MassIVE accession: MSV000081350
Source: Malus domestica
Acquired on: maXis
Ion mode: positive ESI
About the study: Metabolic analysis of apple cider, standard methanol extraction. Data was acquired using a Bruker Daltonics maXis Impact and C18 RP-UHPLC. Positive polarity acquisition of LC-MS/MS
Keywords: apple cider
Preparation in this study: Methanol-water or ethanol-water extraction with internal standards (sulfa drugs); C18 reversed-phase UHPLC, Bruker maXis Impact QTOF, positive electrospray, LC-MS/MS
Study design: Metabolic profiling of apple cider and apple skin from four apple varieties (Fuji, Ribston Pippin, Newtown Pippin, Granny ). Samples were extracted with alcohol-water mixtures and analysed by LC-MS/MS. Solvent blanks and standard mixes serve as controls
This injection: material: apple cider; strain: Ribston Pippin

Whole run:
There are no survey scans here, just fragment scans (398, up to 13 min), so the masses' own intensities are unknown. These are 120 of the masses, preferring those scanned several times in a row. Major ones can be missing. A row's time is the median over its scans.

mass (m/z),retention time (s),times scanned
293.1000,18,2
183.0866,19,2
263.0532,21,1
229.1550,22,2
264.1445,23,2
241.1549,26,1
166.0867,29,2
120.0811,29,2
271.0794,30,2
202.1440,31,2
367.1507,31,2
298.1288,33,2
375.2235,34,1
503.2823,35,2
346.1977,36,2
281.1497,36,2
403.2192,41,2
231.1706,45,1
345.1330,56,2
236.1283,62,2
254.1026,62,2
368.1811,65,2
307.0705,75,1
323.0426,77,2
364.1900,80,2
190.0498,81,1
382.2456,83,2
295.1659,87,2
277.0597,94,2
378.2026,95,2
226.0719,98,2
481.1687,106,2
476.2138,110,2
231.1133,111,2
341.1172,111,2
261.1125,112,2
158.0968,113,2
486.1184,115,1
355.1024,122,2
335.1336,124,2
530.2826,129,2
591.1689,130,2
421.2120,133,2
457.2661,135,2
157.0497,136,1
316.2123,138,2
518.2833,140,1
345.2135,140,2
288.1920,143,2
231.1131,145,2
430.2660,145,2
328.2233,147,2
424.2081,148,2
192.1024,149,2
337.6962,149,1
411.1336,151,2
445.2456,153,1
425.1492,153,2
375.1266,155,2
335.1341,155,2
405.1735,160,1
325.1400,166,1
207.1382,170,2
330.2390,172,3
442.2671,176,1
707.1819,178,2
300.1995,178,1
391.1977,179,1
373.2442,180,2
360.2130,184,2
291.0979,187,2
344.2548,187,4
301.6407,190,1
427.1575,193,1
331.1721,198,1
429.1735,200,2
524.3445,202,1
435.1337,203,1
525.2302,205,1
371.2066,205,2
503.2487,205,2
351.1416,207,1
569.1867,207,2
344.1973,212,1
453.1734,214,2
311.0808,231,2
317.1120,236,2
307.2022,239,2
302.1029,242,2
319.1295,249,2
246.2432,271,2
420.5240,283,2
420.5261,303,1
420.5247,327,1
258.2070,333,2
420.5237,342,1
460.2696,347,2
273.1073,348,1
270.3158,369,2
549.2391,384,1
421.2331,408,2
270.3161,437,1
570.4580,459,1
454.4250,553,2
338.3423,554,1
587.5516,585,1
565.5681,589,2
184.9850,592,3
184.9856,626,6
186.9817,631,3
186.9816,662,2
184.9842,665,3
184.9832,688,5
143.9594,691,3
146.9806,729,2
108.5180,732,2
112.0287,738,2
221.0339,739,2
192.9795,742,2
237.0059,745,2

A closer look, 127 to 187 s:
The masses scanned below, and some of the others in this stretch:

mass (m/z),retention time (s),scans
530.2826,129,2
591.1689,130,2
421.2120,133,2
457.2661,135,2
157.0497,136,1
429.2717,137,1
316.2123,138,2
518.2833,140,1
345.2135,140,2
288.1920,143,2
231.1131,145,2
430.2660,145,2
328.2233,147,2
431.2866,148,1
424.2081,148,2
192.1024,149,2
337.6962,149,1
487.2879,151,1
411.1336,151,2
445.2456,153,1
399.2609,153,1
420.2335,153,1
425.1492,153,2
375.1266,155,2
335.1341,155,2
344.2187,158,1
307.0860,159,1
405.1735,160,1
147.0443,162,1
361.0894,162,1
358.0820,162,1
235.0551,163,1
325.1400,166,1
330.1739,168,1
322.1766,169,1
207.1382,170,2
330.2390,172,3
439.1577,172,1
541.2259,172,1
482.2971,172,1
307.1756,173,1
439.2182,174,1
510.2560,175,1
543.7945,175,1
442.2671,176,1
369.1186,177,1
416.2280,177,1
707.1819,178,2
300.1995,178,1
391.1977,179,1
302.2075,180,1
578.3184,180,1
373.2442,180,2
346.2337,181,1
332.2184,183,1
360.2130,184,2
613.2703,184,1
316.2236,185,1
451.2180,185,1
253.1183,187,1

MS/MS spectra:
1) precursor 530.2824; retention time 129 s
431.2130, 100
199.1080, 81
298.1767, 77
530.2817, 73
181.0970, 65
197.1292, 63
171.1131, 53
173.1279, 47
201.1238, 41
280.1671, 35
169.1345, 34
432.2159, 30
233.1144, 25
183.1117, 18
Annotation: Likely formula C23H39N5O9 ([M+H]+, ion C23H40N5O9+).
Assigned peaks:
- 530.2817: precursor
- 431.2130: C18H31N4O8+ (C5H9NO lost)
- 298.1767: C14H24N3O4+
- 280.1671: C14H22N3O3+
- 233.1144: C9H17N2O5+
- 201.1238: C9H17N2O3+
- 199.1080: C9H15N2O3+
- 197.1292: C10H17N2O2+
- 183.1117: C7H13N5O+•
- 181.0970: C9H13N2O2+
- 171.1131: C8H15N2O2+
- 169.1345: C9H17N2O+
Possible structures for C23H39N5O9 [M+H]+ (probability):
- CC(C)C(N)C(=O)N1CCCC1C(=O)NC(C(=O)NC(C(=O)NC(CC(=O)O)C(=O)O)C(C)C)C(C)O (in silico) 19%
- not listed 81%

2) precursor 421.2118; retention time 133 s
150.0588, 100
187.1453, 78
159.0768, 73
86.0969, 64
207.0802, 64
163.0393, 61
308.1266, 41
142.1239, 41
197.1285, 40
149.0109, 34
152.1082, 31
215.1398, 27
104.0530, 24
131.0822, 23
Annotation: Likely formula C17H32N4O6S ([M+H]+, ion C17H33N4O6S+).
Assigned peaks:
- 215.1398: C10H19N2O3+
- 197.1285: C10H17N2O2+
- 187.1453: C9H19N2O2+
- 163.0393: C9H7O3+
- 159.0768: C6H11N2O3+
- 152.1082: C9H14NO+
- 150.0588: C5H12NO2S+
- 142.1239: C8H16NO+
- 131.0822: C5H11N2O2+
- 104.0530: C4H10NS+
- 86.0969: C5H12N+
Possible structures for C17H32N4O6S [M+H]+ (probability):
- CSCCC(NC(=O)CNC(=O)C(NC(=O)C(N)CC(C)C)C(C)O)C(=O)O (in silico) 6%
- CCC(C)C(N)C(=O)NC(C(=O)NCC(=O)NC(CCSC)C(=O)O)C(C)O (in silico) 4%
- not listed 90%

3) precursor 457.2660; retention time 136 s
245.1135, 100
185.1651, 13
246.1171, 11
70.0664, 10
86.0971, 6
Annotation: Composition C21H37N4O7+; not identified further.
Assigned peaks:
- 245.1135: C10H17N2O5+
- 185.1651: C10H21N2O+
- 86.0971: C5H12N+

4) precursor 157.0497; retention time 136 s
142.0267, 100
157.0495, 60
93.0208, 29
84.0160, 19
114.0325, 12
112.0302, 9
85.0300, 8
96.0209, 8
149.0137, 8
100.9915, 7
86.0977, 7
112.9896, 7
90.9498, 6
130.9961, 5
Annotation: Likely formula C7H8O4 ([M+H]+, ion C7H9O4+).
Assigned peaks:
- 157.0495: precursor
- 142.0267: C6H6O4+•
Possible structures for C7H8O4 [M+H]+ (probability):
- 2,3-dimethoxypyran-4-one, COc1occc(=O)c1OC 17%
- 5-hydroxy-3-methoxy-2-methylpyran-4-one, COc1c(C)occ(O)c1=O (in silico) 4%
- not listed 79%

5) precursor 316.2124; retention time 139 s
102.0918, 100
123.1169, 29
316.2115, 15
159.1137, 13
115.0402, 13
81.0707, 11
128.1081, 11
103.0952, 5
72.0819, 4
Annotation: Likely formula C16H29NO5 ([M+H]+, ion C16H30NO5+). This scan alone may not settle the call.
Assigned peaks:
- 316.2115: precursor
- 128.1081: C7H14NO+ (C9H16O4 lost)
- 123.1169: C9H15+ (C7H15NO5 lost)
- 115.0402: C5H7O3+
- 102.0918: C5H12NO+
- 81.0707: C6H9+
- 72.0819: C4H10N+
Possible structures for C16H29NO5 [M+H]+ (probability):
- COC(=O)CCC(=O)OCCN1C(C)(C)CC(O)CC1(C)C 17%
- COC(=O)CCC(=O)OC1CC(C)(C)N(CCO)C(C)(C)C1 (in silico) 4%
- not listed 79%

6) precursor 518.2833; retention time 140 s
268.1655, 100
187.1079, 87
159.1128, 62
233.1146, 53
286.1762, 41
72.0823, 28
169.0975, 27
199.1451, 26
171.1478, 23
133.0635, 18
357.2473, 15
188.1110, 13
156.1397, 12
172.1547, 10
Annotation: Likely formula C22H39N5O9 ([M+H]+, ion C22H40N5O9+).
Assigned peaks:
- 286.1762: C13H24N3O4+
- 268.1655: C13H22N3O3+
- 233.1146: C9H17N2O5+
- 199.1451: C10H19N2O2+
- 187.1079: C8H15N2O3+
- 169.0975: C8H13N2O2+
- 159.1128: C7H15N2O2+
- 133.0635: C7H7N3+•
Possible structures for C22H39N5O9 [M+H]+ (probability):
- CC(C)C(N)C(=O)NC(CO)C(=O)NC(C(=O)NC(C(=O)NC(CC(=O)O)C(=O)O)C(C)C)C(C)C (in silico) 11%
- CC(C)C(NC(=O)C(N)CO)C(=O)NC(C(=O)NC(C(=O)NC(CC(=O)O)C(=O)O)C(C)C)C(C)C (in silico) 5%
- not listed 84%

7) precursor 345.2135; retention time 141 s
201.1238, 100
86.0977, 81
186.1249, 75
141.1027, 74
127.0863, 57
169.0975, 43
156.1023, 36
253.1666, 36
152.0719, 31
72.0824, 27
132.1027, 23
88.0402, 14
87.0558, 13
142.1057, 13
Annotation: Likely formula C15H28N4O5 ([M+H]+, ion C15H29N4O5+).
Assigned peaks:
- 253.1666: C12H21N4O2+ (C3H8O3 lost)
- 201.1238: C9H17N2O3+ (C6H12N2O2 lost)
- 186.1249: C8H16N3O2+ (C7H13NO3 lost)
- 169.0975: C8H13N2O2+ (C7H16N2O3 lost)
- 156.1023: C8H14NO2+ (C7H15N3O3 lost)
- 152.0719: C8H10NO2+ (C7H19N3O3 lost)
- 141.1027: C7H13N2O+
- 132.1027: C6H14NO2+
- 127.0863: C6H11N2O+
- 88.0402: C3H6NO2+
- 87.0558: C3H7N2O+
Possible structures for C15H28N4O5 [M+H]+ (probability):
- Asn-Val-Leu, CC(C)CC(NC(=O)C(NC(=O)C(N)CC(N)=O)C(C)C)C(=O)O 19%
- Asn-Val-Ile, CCC(C)C(NC(=O)C(NC(=O)C(N)CC(N)=O)C(C)C)C(=O)O 5%
- not listed 76%

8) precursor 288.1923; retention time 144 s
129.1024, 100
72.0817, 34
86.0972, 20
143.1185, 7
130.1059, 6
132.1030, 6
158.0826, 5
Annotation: Likely formula C13H25N3O4 ([M+H]+, ion C13H26N3O4+).
Assigned peaks:
- 143.1185: C7H15N2O+ (C6H11NO3 lost)
- 132.1030: C6H14NO2+ (C7H12N2O2 lost)
- 129.1024: C6H13N2O+ (C7H13NO3 lost)
- 86.0972: C5H12N+
- 72.0817: C4H10N+
Possible structures for C13H25N3O4 [M+H]+ (probability):
- Gly-Val-Leu, CC(C)CC(NC(=O)C(NC(=O)CN)C(C)C)C(=O)O 32%
- Gly-Val-Ile, CCC(C)C(NC(=O)C(NC(=O)CN)C(C)C)C(=O)O 7%
- not listed 61%

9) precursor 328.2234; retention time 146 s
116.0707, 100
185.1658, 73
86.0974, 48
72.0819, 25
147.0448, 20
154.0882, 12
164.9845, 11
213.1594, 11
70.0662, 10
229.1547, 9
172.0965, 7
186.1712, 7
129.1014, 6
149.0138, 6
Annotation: [M+H]+ of C16H29N3O4; a weak lead is Ile-Val-Pro, CCC(C)C(N)C(=O)NC(C(=O)N1CCCC1C(=O)O)C(C)C or something close to it.
Assigned peaks:
- 229.1547: C11H21N2O3+ (C5H9NO lost)
- 213.1594: C11H21N2O2+ (C5H9NO2 lost)
- 185.1658: C10H21N2O+ (C6H9NO3 lost)
- 172.0965: C8H14NO3+ (C8H16N2O lost)
- 147.0448: C9H7O2+
- 116.0707: C5H10NO2+
- 86.0974: C5H12N+
- 72.0819: C4H10N+
- 70.0662: C4H8N+

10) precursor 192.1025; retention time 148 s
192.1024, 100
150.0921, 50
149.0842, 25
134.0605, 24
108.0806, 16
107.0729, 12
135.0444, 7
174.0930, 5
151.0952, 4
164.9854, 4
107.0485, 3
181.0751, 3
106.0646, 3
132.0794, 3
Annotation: Composition C11H14NO2+; not identified further. Likely class: Pyridines and derivatives.
Assigned peaks:
- 192.1024: precursor
- 150.0921: C9H12NO+ (C2H2O lost)
- 149.0842: C9H11NO+•
- 135.0444: C8H7O2+ (C3H7N lost)
- 134.0605: C8H8NO+ (C3H6O lost)
- 108.0806: C7H10N+ (C4H4O2 lost)
- 107.0729: C7H9N+•
- 107.0485: C7H7O+ (C4H7NO lost)
- 106.0646: C7H8N+ (C4H6O2 lost)

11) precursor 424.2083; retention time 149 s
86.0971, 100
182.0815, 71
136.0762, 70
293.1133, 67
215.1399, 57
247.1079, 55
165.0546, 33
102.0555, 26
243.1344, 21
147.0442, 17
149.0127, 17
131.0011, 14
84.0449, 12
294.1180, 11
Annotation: [M+H]+ of C20H29N3O7; a weak lead is Ile-Glu-Tyr, CCC(C)C(N)C(=O)NC(CCC(=O)O)C(=O)NC(Cc1ccc(O)cc1)C(=O)O or something close to it.
Assigned peaks:
- 293.1133: C14H17N2O5+ (C6H13NO2 lost)
- 247.1079: C13H15N2O3+ (C7H15NO4 lost)
- 243.1344: C11H19N2O4+ (C9H11NO3 lost)
- 215.1399: C10H19N2O3+
- 182.0815: C9H12NO3+
- 165.0546: C9H9O3+
- 147.0442: C9H7O2+
- 136.0762: C8H10NO+
- 102.0555: C4H8NO2+
- 86.0971: C5H12N+
- 84.0449: C4H6NO+
Possible structures for C20H29N3O7 [M+H]+ (probability):
- Ile-Glu-Tyr, CCC(C)C(N)C(=O)NC(CCC(=O)O)C(=O)NC(Cc1ccc(O)cc1)C(=O)O 19%
- Leu-Glu-Tyr, CC(C)CC(N)C(=O)NC(CCC(=O)O)C(=O)NC(Cc1ccc(O)cc1)C(=O)O 6%
- not listed 75%

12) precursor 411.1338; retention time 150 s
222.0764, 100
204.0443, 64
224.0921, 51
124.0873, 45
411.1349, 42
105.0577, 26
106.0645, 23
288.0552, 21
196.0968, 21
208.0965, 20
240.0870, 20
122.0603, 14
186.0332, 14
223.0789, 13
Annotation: Likely formula C17H22N4O6S ([M+H]+, ion C17H23N4O6S+).
Assigned peaks:
- 411.1349: precursor
- 288.0552: C11H14NO6S+ (C6H9N3 lost)
- 240.0870: C11H14NO5+ (C6H9N3OS lost)
- 224.0921: C11H14NO4+ (C6H9N3O2S lost)
- 222.0764: C11H12NO4+ (C6H11N3O2S lost)
- 208.0965: C11H14NO3+
- 196.0968: C10H14NO3+
- 186.0332: C6H8N3O2S+
- 124.0873: C6H10N3+
- 122.0603: C7H8NO+
- 106.0645: C7H8N+
- 105.0577: C7H7N+•
Possible structures for C17H22N4O6S [M+H]+ (probability):
- Cc1cc(C)nc(NS(=O)(=O)c2ccc(NCC(=O)C(O)C(O)CO)cc2)n1 (in silico) 11%
- not listed 89%

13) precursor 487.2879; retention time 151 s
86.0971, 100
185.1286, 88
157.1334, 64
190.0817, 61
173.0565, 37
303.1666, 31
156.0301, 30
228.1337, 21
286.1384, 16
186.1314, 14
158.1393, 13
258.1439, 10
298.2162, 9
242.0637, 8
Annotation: Likely formula C21H38N6O7 ([M+H]+, ion C21H39N6O7+). Likely class: Polypeptides.
Assigned peaks:
- 303.1666: C12H23N4O5+ (C9H16N2O2 lost)
- 286.1384: C10H18N6O4+•
- 228.1337: C8H16N6O2+•
- 185.1286: C9H17N2O2+
- 157.1334: C8H17N2O+
- 86.0971: C5H12N+

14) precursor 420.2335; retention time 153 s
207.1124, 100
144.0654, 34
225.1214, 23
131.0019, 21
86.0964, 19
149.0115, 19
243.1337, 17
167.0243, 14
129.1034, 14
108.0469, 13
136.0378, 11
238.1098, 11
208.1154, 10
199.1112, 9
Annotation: Low-mass fragments fit 144.0654 C6H10NO3+, 86.0964 C5H12N+. Commonly read as 86.0964 (leucine or isoleucine immonium), though other structures fit. No formula scored well. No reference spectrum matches.

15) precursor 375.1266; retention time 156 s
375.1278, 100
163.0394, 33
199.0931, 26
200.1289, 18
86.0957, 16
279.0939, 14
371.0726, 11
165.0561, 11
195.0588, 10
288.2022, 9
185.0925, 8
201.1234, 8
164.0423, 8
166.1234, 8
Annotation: Low-mass fragments fit 166.1234 C10H16NO+. No formula scored well. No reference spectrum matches.

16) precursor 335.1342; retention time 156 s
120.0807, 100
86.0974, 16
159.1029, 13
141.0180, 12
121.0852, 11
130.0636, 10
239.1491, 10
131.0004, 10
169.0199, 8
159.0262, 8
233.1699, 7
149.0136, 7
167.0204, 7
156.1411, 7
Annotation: Precursor loses C6H8O6 to 159.1029. Low-mass fragments fit 120.0807 C8H10N+. Commonly read as 120.0807 (phenylalanine immonium), though other structures fit. No formula scored well. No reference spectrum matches.

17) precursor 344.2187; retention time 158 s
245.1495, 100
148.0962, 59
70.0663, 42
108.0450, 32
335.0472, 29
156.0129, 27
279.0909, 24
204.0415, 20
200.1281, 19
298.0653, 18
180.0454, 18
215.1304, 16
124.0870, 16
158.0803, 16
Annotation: Likely formula C16H29N3O5 ([M+H]+, ion C16H30N3O5+).
Assigned peaks:
- 245.1495: C11H21N2O4+ (C5H9NO lost)
- 215.1304: C14H17NO+•
- 200.1281: C10H18NO3+ (C6H12N2O2 lost)
- 148.0962: C6H14NO3+ (C10H16N2O2 lost)
- 124.0870: C6H10N3+
- 108.0450: C6H6NO+

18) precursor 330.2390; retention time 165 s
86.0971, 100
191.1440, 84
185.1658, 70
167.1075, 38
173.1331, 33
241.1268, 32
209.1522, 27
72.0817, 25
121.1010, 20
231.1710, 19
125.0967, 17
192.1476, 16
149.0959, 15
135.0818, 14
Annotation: Likely formula C16H31N3O4 ([M+H]+, ion C16H32N3O4+).
Assigned peaks:
- 231.1710: C11H23N2O3+ (C5H9NO lost)
- 209.1522: C11H19N3O+•
- 191.1440: C13H19O+
- 185.1658: C10H21N2O+ (C6H11NO3 lost)
- 173.1331: C13H17+
- 167.1075: C10H15O2+ (C6H17N3O2 lost)
- 149.0959: C10H13O+
- 125.0967: C8H13O+
- 121.1010: C9H13+
- 86.0971: C5H12N+
- 72.0817: C4H10N+
Possible structures for C16H31N3O4 [M+H]+ (probability):
- Leu-Val-Val, CC(C)CC(N)C(=O)NC(C(=O)NC(C(=O)O)C(C)C)C(C)C 11%
- not listed 89%

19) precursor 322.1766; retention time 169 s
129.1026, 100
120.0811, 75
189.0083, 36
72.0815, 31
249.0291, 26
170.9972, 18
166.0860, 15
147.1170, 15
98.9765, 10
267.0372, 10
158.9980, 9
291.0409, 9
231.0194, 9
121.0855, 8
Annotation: Likely formula C16H23N3O4 ([M+H]+, ion C16H24N3O4+).
Assigned peaks:
- 166.0860: C9H12NO2+ (C7H12N2O2 lost)
- 147.1170: C11H15+ (C5H9N3O4 lost)
- 129.1026: C6H13N2O+ (C10H11NO3 lost)
- 120.0811: C8H10N+
- 72.0815: C4H10N+

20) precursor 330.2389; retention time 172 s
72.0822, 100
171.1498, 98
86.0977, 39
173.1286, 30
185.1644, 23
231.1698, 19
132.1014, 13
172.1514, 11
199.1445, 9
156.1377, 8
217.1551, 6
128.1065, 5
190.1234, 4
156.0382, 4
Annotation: Composition C16H32N3O4+; not identified further. This scan alone may not settle the call.

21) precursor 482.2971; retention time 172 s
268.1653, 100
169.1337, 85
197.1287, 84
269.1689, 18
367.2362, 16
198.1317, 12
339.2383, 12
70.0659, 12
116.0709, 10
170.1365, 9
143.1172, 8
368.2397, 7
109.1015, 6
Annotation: Likely formula C23H39N5O6 ([M+H]+, ion C23H40N5O6+).
Assigned peaks:
- 268.1653: C13H22N3O3+
- 197.1287: C10H17N2O2+
- 169.1337: C9H17N2O+
- 116.0709: C5H10NO2+
- 109.1015: C8H13+
- 70.0659: C4H8N+
Possible structures for C23H39N5O6 [M+H]+ (probability):
- CC(NC(=O)C1CCCN1C(=O)C(N)C(C)C)C(=O)NC(C(=O)N1CCCC1C(=O)O)C(C)C (in silico) 11%
- not listed 89%

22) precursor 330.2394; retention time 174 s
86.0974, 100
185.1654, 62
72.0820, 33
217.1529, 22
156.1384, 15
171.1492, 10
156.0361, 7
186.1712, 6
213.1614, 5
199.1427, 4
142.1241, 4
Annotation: Likely formula C16H31N3O4 ([M+H]+, ion C16H32N3O4+). This scan alone may not settle the call.
Assigned peaks:
- 185.1654: C10H21N2O+ (C6H11NO3 lost)
- 171.1492: C9H19N2O+ (C7H13NO3 lost)
- 156.1384: C9H18NO+ (C7H14N2O3 lost)
- 86.0974: C5H12N+
Possible structures for C16H31N3O4 [M+H]+ (probability):
- Leu-Val-Val, CC(C)CC(N)C(=O)NC(C(=O)NC(C(=O)O)C(C)C)C(C)C 10%
- not listed 90%

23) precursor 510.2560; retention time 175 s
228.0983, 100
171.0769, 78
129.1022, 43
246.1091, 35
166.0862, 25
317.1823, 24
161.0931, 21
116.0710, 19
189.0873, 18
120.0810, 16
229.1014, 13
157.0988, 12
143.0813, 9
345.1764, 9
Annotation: Likely formula C23H35N5O8 ([M+H]+, ion C23H36N5O8+).
Assigned peaks:
- 345.1764: C14H25N4O6+ (C9H11NO2 lost)
- 317.1823: C13H25N4O5+ (C10H11NO3 lost)
- 246.1091: C9H16N3O5+
- 228.0983: C9H14N3O4+
- 189.0873: C7H13N2O4+
- 171.0769: C7H11N2O3+
- 166.0862: C9H12NO2+
- 161.0931: C6H13N2O3+
- 143.0813: C6H11N2O2+
- 129.1022: C6H13N2O+
- 120.0810: C8H10N+
- 116.0710: C5H10NO2+
Possible structures for C23H35N5O8 [M+H]+ (probability):
- CC(C)C(NC(=O)CNC(=O)C(NC(=O)C(N)CO)C(C)O)C(=O)NC(Cc1ccccc1)C(=O)O (in silico) 15%
- not listed 85%

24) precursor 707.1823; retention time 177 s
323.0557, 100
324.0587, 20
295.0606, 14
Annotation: Tentative composition C32H35O18+.
Assigned peaks:
- 323.0557: C18H11O6+
- 295.0606: C17H11O5+

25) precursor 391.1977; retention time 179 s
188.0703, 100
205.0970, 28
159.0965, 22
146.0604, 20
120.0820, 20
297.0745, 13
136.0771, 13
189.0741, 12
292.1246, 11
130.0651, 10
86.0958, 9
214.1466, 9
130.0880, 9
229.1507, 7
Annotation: Likely formula C19H26N4O5 ([M+H]+, ion C19H27N4O5+).
Assigned peaks:
- 205.0970: C11H13N2O2+ (C8H14N2O3 lost)
- 188.0703: C11H10NO2+
- 146.0604: C9H8NO+
- 130.0651: C9H8N+
- 120.0820: C8H10N+
- 86.0958: C5H12N+
Possible structures for C19H26N4O5 [M+H]+ (probability):
- CC(C)C(N)C(=O)NC(CO)C(=O)NC(Cc1c[nH]c2ccccc12)C(=O)O 49%
- not listed 51%

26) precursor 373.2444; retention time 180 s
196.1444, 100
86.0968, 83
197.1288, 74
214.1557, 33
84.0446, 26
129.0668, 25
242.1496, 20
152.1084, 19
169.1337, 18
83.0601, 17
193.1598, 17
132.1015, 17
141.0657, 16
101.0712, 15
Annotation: Likely formula C17H32N4O5 ([M+H]+, ion C17H33N4O5+).
Assigned peaks:
- 242.1496: C11H20N3O3+ (C6H13NO2 lost)
- 214.1557: C10H20N3O2+ (C7H13NO3 lost)
- 197.1288: C10H17N2O2+ (C7H16N2O3 lost)
- 196.1444: C10H18N3O+ (C7H15NO4 lost)
- 193.1598: C13H21O+ (C4H12N4O4 lost)
- 169.1337: C9H17N2O+
- 141.0657: C6H9N2O2+
- 132.1015: C6H14NO2+
- 129.0668: C5H9N2O2+
- 101.0712: C4H9N2O+
- 86.0968: C5H12N+
- 84.0446: C4H6NO+
- 83.0601: C4H7N2+
Possible structures for C17H32N4O5 [M+H]+ (probability):
- Gln-Ile-Leu, CCC(C)C(NC(=O)C(N)CCC(N)=O)C(=O)NC(CC(C)C)C(=O)O 13%
- Gln-Leu-Leu, CC(C)CC(NC(=O)C(CC(C)C)NC(=O)C(N)CCC(N)=O)C(=O)O 12%
- Gln-Leu-Ile, CCC(C)C(NC(=O)C(CC(C)C)NC(=O)C(N)CCC(N)=O)C(=O)O 8%
- Gln-Ile-Ile, CCC(C)C(NC(=O)C(NC(=O)C(N)CCC(N)=O)C(C)CC)C(=O)O 6%
- not listed 61%

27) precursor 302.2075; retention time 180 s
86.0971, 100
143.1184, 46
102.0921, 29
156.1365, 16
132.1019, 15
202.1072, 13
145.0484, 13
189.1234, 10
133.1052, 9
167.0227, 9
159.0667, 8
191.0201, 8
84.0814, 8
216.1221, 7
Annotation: Likely formula C14H27N3O4 ([M+H]+, ion C14H28N3O4+).
Assigned peaks:
- 202.1072: C9H16NO4+ (C5H12N2 lost)
- 189.1234: C8H17N2O3+ (C6H11NO lost)
- 143.1184: C7H15N2O+ (C7H13NO3 lost)
- 132.1019: C6H14NO2+ (C8H14N2O2 lost)
- 102.0921: C5H12NO+
- 86.0971: C5H12N+
- 84.0814: C5H10N+

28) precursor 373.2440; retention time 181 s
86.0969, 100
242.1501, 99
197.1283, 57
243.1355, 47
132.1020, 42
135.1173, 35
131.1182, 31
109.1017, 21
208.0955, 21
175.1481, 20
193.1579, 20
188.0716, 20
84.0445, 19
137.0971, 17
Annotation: Likely formula C17H32N4O5 ([M+H]+, ion C17H33N4O5+).
Assigned peaks:
- 243.1355: C11H19N2O4+ (C6H14N2O lost)
- 242.1501: C11H20N3O3+ (C6H13NO2 lost)
- 197.1283: C10H17N2O2+ (C7H16N2O3 lost)
- 193.1579: C11H19N3+•
- 188.0716: C11H10NO2+
- 175.1481: C13H19+ (C4H14N4O5 lost)
- 137.0971: C9H13O+
- 135.1173: C10H15+
- 132.1020: C6H14NO2+
- 131.1182: C6H15N2O+
- 109.1017: C8H13+
- 86.0969: C5H12N+
- 84.0445: C4H6NO+

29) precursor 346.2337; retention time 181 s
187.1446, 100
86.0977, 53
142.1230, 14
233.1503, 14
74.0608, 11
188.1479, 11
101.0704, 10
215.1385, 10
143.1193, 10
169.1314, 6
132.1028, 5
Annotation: [M+H]+ of C16H31N3O5; a weak lead is Thr-Ile-Leu, CCC(C)C(NC(=O)C(N)C(C)O)C(=O)NC(CC(C)C)C(=O)O or something close to it.
Assigned peaks:
- 233.1503: C10H21N2O4+ (C6H11NO lost)
- 215.1385: C10H19N2O3+ (C6H13NO2 lost)
- 187.1446: C9H19N2O2+ (C7H13NO3 lost)
- 142.1230: C8H16NO+
- 132.1028: C6H14NO2+
- 101.0704: C4H9N2O+
- 74.0608: C3H8NO+
Possible structures for C16H31N3O5 [M+H]+ (probability):
- Thr-Ile-Leu, CCC(C)C(NC(=O)C(N)C(C)O)C(=O)NC(CC(C)C)C(=O)O 8%
- Thr-Ile-Ile, CCC(C)C(NC(=O)C(NC(=O)C(N)C(C)O)C(C)CC)C(=O)O 5%
- Thr-Leu-Leu, CC(C)CC(NC(=O)C(CC(C)C)NC(=O)C(N)C(C)O)C(=O)O 5%
- Thr-Leu-Ile, CCC(C)C(NC(=O)C(CC(C)C)NC(=O)C(N)C(C)O)C(=O)O 4%
- not listed 78%

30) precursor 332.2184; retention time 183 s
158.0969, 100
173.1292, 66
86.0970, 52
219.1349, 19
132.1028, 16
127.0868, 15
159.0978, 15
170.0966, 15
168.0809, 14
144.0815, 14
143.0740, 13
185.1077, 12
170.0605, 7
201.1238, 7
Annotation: Composition C15H30N3O5+; not identified further.
Assigned peaks:
- 219.1349: C9H19N2O4+ (C6H11NO lost)
- 201.1238: C9H17N2O3+ (C6H13NO2 lost)
- 185.1077: C12H13N2+
- 173.1292: C8H17N2O2+ (C7H13NO3 lost)
- 170.0966: C12H12N+
- 170.0605: C11H8NO+
- 168.0809: C12H10N+
- 158.0969: C11H12N+
- 144.0815: C10H10N+
- 143.0740: C10H9N+•
- 132.1028: C6H14NO2+
- 127.0868: C6H11N2O+
- 86.0970: C5H12N+

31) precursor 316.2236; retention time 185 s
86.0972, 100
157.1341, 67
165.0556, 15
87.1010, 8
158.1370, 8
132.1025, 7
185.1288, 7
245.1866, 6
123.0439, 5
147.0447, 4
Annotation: Likely formula C15H29N3O4 ([M+H]+, ion C15H30N3O4+).
Assigned peaks:
- 245.1866: C12H25N2O3+ (C3H5NO lost)
- 185.1288: C9H17N2O2+ (C6H13NO2 lost)
- 165.0556: C9H9O3+
- 157.1341: C8H17N2O+ (C7H13NO3 lost)
- 147.0447: C9H7O2+
- 132.1025: C6H14NO2+ (C9H16N2O2 lost)
- 123.0439: C7H7O2+
- 86.0972: C5H12N+
Possible structures for C15H29N3O4 [M+H]+ (probability):
- Ala-Ile-Ile, CCC(C)C(NC(=O)C(NC(=O)C(C)N)C(C)CC)C(=O)O 8%
- Ala-Ile-Leu, CCC(C)C(NC(=O)C(C)N)C(=O)NC(CC(C)C)C(=O)O 6%
- Ala-Leu-Ile, CCC(C)C(NC(=O)C(CC(C)C)NC(=O)C(C)N)C(=O)O 5%
- Ala-Leu-Leu, CC(C)CC(NC(=O)C(CC(C)C)NC(=O)C(C)N)C(=O)O 3%
- not listed 78%

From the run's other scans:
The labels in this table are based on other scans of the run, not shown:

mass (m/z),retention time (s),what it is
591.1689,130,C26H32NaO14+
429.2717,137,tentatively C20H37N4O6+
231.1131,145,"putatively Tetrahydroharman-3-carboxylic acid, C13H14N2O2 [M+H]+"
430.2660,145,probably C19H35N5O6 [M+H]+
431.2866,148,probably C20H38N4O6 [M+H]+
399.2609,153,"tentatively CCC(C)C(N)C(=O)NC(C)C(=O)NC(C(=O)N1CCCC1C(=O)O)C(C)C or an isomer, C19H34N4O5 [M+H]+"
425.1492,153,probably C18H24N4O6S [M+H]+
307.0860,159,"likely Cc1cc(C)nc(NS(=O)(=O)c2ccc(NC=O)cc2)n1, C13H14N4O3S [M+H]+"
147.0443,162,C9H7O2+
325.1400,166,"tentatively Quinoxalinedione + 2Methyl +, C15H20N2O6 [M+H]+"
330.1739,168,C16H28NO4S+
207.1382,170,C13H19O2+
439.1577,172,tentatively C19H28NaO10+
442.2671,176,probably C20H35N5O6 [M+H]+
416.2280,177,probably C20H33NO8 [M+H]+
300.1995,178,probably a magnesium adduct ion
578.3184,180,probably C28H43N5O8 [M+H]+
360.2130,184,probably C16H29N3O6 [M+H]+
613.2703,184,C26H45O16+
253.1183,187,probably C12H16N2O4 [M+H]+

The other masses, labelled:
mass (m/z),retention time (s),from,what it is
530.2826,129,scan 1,probably C23H39N5O9 [M+H]+
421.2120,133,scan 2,probably C17H32N4O6S [M+H]+
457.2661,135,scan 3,C21H37N4O7+
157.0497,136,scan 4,probably C7H8O4 [M+H]+
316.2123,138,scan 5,probably C16H29NO5 [M+H]+
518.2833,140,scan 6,probably C22H39N5O9 [M+H]+
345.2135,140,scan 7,probably C15H28N4O5 [M+H]+
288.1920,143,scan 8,probably C13H25N3O4 [M+H]+
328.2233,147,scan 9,"tentatively Ile-Val-Pro or an isomer, C16H29N3O4 [M+H]+"
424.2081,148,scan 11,"tentatively Ile-Glu-Tyr or an isomer, C20H29N3O7 [M+H]+"
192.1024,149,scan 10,C11H14NO2+
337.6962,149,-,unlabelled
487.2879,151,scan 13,probably C21H38N6O7 [M+H]+
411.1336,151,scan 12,probably C17H22N4O6S [M+H]+
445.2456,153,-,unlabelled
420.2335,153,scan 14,unlabelled
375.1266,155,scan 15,unlabelled
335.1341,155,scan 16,unlabelled
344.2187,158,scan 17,probably C16H29N3O5 [M+H]+
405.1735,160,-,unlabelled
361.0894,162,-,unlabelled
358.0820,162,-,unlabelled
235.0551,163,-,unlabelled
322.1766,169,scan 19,probably C16H23N3O4 [M+H]+
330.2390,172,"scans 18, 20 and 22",probably C16H31N3O4 [M+H]+
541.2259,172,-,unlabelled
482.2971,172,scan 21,probably C23H39N5O6 [M+H]+
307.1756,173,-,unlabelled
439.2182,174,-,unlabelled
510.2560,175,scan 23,probably C23H35N5O8 [M+H]+
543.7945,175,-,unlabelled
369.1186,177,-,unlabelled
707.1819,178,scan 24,tentatively C32H35O18+
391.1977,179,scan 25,probably C19H26N4O5 [M+H]+
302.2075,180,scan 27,probably C14H27N3O4 [M+H]+
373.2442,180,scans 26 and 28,probably C17H32N4O5 [M+H]+
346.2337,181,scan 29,"tentatively Thr-Ile-Leu or an isomer, C16H31N3O5 [M+H]+"
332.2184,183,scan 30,C15H30N3O5+
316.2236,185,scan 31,probably C15H29N3O4 [M+H]+
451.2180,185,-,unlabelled